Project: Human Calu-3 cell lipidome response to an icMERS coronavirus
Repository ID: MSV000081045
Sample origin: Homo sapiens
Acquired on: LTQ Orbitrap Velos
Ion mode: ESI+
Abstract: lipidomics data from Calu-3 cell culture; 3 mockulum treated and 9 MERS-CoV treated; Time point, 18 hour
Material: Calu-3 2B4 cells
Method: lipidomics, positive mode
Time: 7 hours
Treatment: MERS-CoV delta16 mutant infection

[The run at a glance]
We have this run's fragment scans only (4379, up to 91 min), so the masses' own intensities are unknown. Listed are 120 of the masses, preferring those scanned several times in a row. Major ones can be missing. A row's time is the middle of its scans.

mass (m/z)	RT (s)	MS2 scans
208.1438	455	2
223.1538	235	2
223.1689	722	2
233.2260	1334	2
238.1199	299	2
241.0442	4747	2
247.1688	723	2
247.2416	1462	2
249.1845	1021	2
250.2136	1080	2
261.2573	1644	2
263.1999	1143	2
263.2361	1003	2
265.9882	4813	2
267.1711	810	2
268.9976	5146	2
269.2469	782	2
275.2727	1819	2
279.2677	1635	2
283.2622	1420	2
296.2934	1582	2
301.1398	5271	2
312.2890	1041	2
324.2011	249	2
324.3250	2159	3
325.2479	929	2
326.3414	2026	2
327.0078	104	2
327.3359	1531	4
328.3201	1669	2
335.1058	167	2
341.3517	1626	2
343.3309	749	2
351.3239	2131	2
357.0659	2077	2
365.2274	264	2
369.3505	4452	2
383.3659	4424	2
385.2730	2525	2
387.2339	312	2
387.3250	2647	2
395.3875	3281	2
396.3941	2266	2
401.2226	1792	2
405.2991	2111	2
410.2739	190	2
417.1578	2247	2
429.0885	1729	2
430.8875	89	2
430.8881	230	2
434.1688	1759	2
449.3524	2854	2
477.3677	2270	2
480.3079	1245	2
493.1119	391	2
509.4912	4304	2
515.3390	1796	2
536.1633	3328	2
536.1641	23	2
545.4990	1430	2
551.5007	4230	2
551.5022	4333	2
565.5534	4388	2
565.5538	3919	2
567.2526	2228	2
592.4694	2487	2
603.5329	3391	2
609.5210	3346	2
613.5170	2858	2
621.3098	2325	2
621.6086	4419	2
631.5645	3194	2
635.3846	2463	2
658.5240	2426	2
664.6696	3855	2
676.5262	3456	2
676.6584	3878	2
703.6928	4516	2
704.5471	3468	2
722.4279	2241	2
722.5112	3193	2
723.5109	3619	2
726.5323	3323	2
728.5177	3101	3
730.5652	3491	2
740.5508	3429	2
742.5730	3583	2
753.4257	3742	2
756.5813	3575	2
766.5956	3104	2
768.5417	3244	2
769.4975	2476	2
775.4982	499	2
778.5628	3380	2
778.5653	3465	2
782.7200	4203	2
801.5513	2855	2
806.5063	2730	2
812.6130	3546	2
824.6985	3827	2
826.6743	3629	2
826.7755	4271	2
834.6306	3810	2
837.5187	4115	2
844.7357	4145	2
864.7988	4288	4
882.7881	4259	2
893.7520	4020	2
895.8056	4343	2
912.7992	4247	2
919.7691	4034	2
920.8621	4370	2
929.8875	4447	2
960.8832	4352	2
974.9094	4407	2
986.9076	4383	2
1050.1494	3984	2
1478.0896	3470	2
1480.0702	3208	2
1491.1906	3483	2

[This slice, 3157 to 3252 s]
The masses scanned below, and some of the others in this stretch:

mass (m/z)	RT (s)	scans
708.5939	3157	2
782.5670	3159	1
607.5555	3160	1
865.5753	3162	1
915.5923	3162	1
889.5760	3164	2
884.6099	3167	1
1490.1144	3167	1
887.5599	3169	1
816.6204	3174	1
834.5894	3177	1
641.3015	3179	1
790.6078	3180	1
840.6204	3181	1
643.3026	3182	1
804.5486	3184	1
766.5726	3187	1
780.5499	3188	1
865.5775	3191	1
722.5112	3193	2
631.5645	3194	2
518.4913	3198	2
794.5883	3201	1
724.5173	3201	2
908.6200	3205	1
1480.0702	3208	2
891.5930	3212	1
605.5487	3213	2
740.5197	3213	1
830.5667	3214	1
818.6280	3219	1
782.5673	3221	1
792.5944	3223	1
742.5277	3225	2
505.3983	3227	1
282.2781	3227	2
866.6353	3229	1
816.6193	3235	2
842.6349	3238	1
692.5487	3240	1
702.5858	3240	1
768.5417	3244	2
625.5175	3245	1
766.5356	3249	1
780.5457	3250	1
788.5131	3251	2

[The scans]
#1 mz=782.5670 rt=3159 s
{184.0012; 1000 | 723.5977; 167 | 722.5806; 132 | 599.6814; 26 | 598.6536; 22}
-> Likely the lipid PC 36:4 (C44H80NO8P, [M+H]+). Estimated probability 0.85.
Annotated peaks: 184.0012 C3H7NO6P+

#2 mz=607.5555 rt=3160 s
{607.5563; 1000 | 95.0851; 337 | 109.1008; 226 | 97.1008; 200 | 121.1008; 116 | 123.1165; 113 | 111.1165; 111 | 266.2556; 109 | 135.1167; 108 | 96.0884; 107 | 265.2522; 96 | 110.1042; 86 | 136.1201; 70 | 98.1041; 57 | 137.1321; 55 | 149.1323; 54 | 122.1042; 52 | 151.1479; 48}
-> Best ion formula, uncertain: C39H73O4+.

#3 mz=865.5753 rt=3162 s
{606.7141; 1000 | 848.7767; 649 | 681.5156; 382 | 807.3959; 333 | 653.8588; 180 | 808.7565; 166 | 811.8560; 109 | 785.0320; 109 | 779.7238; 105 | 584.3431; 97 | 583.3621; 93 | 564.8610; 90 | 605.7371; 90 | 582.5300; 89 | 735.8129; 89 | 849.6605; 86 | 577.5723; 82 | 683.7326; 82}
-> Best ion formula, uncertain: C45H86O13P+. This ion alone may not settle the call. Much of the strong signal is not assigned to this ion.

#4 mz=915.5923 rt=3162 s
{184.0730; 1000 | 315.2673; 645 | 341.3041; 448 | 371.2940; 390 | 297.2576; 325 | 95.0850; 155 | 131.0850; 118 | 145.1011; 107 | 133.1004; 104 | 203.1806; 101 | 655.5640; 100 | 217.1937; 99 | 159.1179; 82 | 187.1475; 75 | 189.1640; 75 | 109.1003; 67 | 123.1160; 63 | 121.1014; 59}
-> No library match. No confident formula. Low-mass fragments fit 145.1011 C11H13+, 133.1004 C10H13+, 131.0850 C10H11+, 121.1014 C9H13+, 95.0850 C7H11+.

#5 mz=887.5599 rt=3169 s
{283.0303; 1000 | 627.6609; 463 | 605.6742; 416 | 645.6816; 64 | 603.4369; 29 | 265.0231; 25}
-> Best ion formula, uncertain: C45H85NaO13P+. A better scan would help confirm this. Estimated probability 0.70.

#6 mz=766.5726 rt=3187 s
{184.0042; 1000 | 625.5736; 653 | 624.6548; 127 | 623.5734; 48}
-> Best ion formula, uncertain: C44H81NO7P+.

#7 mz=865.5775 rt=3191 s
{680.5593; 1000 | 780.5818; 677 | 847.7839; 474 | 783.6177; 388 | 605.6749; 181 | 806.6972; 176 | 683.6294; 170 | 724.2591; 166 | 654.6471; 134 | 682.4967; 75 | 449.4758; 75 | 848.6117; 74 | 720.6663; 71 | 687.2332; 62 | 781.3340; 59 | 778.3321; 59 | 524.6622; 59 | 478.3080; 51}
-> Best ion formula, uncertain: C45H86O13P+. This ion alone may not settle the call.

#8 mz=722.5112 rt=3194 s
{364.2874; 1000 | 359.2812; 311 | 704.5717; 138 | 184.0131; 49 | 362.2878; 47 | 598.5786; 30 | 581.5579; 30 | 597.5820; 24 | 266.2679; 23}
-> The ion is C41H73NO7P+. A better scan would help confirm this. Estimated probability 0.98.
Annotated peaks: 359.2812 C23H37NO2+•

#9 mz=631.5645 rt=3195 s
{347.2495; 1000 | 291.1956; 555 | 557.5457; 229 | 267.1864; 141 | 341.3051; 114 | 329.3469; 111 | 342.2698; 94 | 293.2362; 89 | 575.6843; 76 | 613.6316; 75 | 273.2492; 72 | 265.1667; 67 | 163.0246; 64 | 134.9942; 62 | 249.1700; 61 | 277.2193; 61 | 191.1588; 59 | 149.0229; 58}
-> The ion is C41H75O4+. A better scan would help confirm this.

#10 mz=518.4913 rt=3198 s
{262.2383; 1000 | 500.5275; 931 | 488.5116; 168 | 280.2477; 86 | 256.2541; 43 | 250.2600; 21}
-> The ion is C34H64NO2+. A better scan would help confirm this. Much of the strong signal is not assigned to this ion.

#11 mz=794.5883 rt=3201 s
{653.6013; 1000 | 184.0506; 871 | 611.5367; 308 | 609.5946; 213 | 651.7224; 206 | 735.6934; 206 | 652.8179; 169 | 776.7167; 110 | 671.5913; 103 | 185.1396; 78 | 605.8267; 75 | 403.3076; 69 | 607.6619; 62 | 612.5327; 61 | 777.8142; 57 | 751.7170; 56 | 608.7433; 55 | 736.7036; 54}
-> Best ion formula, uncertain: C42H85NO10P+. A better scan would help confirm this.

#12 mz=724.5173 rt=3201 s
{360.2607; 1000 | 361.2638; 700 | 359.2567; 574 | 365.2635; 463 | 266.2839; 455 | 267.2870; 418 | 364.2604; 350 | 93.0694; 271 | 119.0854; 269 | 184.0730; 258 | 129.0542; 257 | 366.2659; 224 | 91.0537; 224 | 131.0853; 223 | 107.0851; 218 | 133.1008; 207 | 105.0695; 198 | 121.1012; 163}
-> Best ion formula, uncertain: C41H73NO7P+. The selected precursor is its M+2 isotope peak. Estimated probability 0.84.

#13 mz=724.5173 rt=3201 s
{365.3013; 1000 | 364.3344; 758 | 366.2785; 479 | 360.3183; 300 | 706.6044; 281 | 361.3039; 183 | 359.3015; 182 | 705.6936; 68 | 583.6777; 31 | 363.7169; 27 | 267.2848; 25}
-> Best ion formula, uncertain: C41H73NO7P+. The selected precursor is its M+2 isotope peak.

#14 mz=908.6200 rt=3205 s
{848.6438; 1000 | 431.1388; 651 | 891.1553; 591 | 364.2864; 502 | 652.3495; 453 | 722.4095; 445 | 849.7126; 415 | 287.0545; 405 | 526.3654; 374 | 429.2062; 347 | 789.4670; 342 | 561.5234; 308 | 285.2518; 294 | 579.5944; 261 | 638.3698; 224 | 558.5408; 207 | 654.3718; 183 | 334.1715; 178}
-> Best ion formula, uncertain: C47H91NO13P+. A better scan would help confirm this.

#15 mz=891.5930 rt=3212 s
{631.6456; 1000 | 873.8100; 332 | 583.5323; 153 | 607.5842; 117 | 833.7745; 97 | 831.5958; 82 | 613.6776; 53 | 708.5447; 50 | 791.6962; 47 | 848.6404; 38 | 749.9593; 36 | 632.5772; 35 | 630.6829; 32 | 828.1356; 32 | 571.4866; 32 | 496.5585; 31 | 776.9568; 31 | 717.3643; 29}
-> Best ion formula, uncertain: C47H88O13P+. This ion alone may not settle the call. Much of the strong signal is not assigned to this ion.

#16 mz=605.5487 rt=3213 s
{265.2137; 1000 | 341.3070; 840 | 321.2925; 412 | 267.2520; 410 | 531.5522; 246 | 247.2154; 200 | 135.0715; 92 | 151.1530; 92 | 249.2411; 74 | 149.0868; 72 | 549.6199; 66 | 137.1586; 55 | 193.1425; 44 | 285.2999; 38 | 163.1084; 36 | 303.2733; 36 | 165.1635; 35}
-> Best ion formula, uncertain: C39H73O4+.

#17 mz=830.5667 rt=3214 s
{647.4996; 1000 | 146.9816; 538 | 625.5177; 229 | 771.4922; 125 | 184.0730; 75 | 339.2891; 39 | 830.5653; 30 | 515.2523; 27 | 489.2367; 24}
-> Ion C46H82NNaO8P+, likely [M+Na]+ of C46H82NO8P; structure open. Estimated probability 0.78.
Annotated peaks: 830.5653 C46H82NNaO8P+ (precursor); 771.4922 C43H73NaO8P+ loss of C3H9N; 146.9816 C2H5NaO4P+

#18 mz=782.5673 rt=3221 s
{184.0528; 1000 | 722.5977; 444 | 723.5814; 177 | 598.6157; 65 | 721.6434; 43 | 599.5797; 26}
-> Likely the lipid PC 36:4 (C44H80NO8P, [M+H]+). A better scan would help confirm this. Estimated probability 0.78.

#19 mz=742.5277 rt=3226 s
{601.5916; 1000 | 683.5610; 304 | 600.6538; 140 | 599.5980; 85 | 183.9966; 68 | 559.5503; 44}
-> Best ion formula, uncertain: C41H75NO8P+. The selected precursor is its M+2 isotope peak.

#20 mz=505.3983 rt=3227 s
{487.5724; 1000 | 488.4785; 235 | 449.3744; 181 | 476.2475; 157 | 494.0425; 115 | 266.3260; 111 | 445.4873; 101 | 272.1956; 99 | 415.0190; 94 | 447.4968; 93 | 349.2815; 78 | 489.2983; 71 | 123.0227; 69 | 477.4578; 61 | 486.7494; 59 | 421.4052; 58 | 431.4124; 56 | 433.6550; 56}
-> Best ion formula, uncertain: C30H53N2O4+. A better scan would help confirm this.

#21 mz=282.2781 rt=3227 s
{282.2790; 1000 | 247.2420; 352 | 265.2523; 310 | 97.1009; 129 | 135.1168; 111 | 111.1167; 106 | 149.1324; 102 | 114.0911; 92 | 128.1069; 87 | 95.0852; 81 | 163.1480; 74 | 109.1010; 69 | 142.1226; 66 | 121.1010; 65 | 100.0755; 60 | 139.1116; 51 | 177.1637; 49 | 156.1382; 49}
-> Tentatively the lipid FA 18:1 amide (C18H35NO, [M+H]+). Estimated probability 0.61.
Annotated peaks: 282.2790 C18H36NO+ (precursor); 265.2523 C18H33O+ loss of NH3; 247.2420 C18H31+ loss of H2O + NH3; 156.1382 C9H18NO+; 149.1324 C11H17+; 142.1226 C8H16NO+; 139.1116 C9H15O+; 135.1168 C10H15+; 128.1069 C7H14NO+; 121.1010 C9H13+; 114.0911 C6H12NO+; 111.1167 C8H15+; 109.1010 C8H13+; 100.0755 C5H10NO+; 97.1009 C7H13+; 95.0852 C7H11+

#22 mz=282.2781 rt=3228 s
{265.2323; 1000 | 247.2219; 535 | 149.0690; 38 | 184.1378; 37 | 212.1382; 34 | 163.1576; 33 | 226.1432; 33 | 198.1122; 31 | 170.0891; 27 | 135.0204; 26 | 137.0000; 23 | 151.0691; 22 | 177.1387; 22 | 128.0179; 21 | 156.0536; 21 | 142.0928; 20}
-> Best ion formula, uncertain: C18H36NO+. A better scan would help confirm this. Much of the strong signal is not assigned to this ion.

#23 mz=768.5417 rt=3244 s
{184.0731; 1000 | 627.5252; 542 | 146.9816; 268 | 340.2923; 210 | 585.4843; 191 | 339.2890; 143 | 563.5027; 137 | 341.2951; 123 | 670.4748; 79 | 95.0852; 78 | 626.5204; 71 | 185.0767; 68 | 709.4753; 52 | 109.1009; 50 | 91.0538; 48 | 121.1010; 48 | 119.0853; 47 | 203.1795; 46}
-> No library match. No confident formula. Precursor loses C2H8NO4P to 627.5252. Low-mass fragments fit 95.0852 C7H11+.

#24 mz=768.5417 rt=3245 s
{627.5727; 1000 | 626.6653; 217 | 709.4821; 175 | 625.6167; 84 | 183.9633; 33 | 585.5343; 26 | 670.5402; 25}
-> Best ion formula, uncertain: C43H77NO8P+. The selected precursor is its M+2 isotope peak.

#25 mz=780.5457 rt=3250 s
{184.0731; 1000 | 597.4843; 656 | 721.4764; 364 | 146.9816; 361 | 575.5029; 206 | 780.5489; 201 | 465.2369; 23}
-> Best ion formula, uncertain: C42H80NNaO8P+. Estimated probability 0.62. Class: Glycerophospholipids.
Annotated peaks: 780.5489 C42H80NNaO8P+ (precursor); 721.4764 C39H71NaO8P+ loss of C3H9N; 575.5029 C37H67O4+; 146.9816 C2H5NaO4P+

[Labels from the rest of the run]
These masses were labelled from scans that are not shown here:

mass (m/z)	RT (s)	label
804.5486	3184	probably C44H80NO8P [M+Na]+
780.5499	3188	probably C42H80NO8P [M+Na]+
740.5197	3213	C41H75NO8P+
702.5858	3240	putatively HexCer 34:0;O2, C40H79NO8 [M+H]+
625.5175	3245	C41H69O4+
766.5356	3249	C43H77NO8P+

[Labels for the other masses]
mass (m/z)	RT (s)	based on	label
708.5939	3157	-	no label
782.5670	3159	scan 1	likely PC 36:4, C44H80NO8P [M+H]+
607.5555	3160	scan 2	perhaps an isotope peak of C39H73O4+
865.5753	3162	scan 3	tentatively C45H86O13P+ (the spectrum may be mixed)
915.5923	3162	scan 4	no label
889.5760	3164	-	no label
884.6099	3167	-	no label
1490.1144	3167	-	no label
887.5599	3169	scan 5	tentatively C45H85NaO13P+
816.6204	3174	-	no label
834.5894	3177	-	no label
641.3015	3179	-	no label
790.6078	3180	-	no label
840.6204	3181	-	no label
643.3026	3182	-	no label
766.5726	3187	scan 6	tentatively C44H81NO7P+
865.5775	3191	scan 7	tentatively C45H86O13P+
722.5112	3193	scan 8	probably C41H73NO7P+
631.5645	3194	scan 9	probably C41H75O4+
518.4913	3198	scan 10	probably C34H64NO2+ (the spectrum may be mixed)
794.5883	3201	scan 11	tentatively C42H85NO10P+
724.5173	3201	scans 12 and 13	perhaps an isotope peak of C41H73NO7P+
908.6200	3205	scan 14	tentatively C47H91NO13P+
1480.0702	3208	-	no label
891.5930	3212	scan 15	tentatively C47H88O13P+ (the spectrum may be mixed)
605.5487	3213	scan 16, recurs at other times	tentatively C39H73O4+ (perhaps background, or a peak's tail)
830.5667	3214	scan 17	probably C46H82NO8P [M+Na]+
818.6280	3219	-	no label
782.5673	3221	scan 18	likely PC 36:4, C44H80NO8P [M+H]+
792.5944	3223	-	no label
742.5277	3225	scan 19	perhaps an isotope peak of C41H75NO8P+
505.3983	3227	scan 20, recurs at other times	tentatively C30H53N2O4+ (perhaps background, or a peak's tail)
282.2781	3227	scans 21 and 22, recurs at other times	tentatively FA 18:1 amide, C18H35NO [M+H]+, usually a lab contaminant (perhaps background, or a peak's tail)
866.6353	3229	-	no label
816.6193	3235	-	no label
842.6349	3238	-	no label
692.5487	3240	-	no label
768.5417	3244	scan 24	perhaps an isotope peak of C43H77NO8P+
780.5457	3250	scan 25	tentatively C42H80NNaO8P+
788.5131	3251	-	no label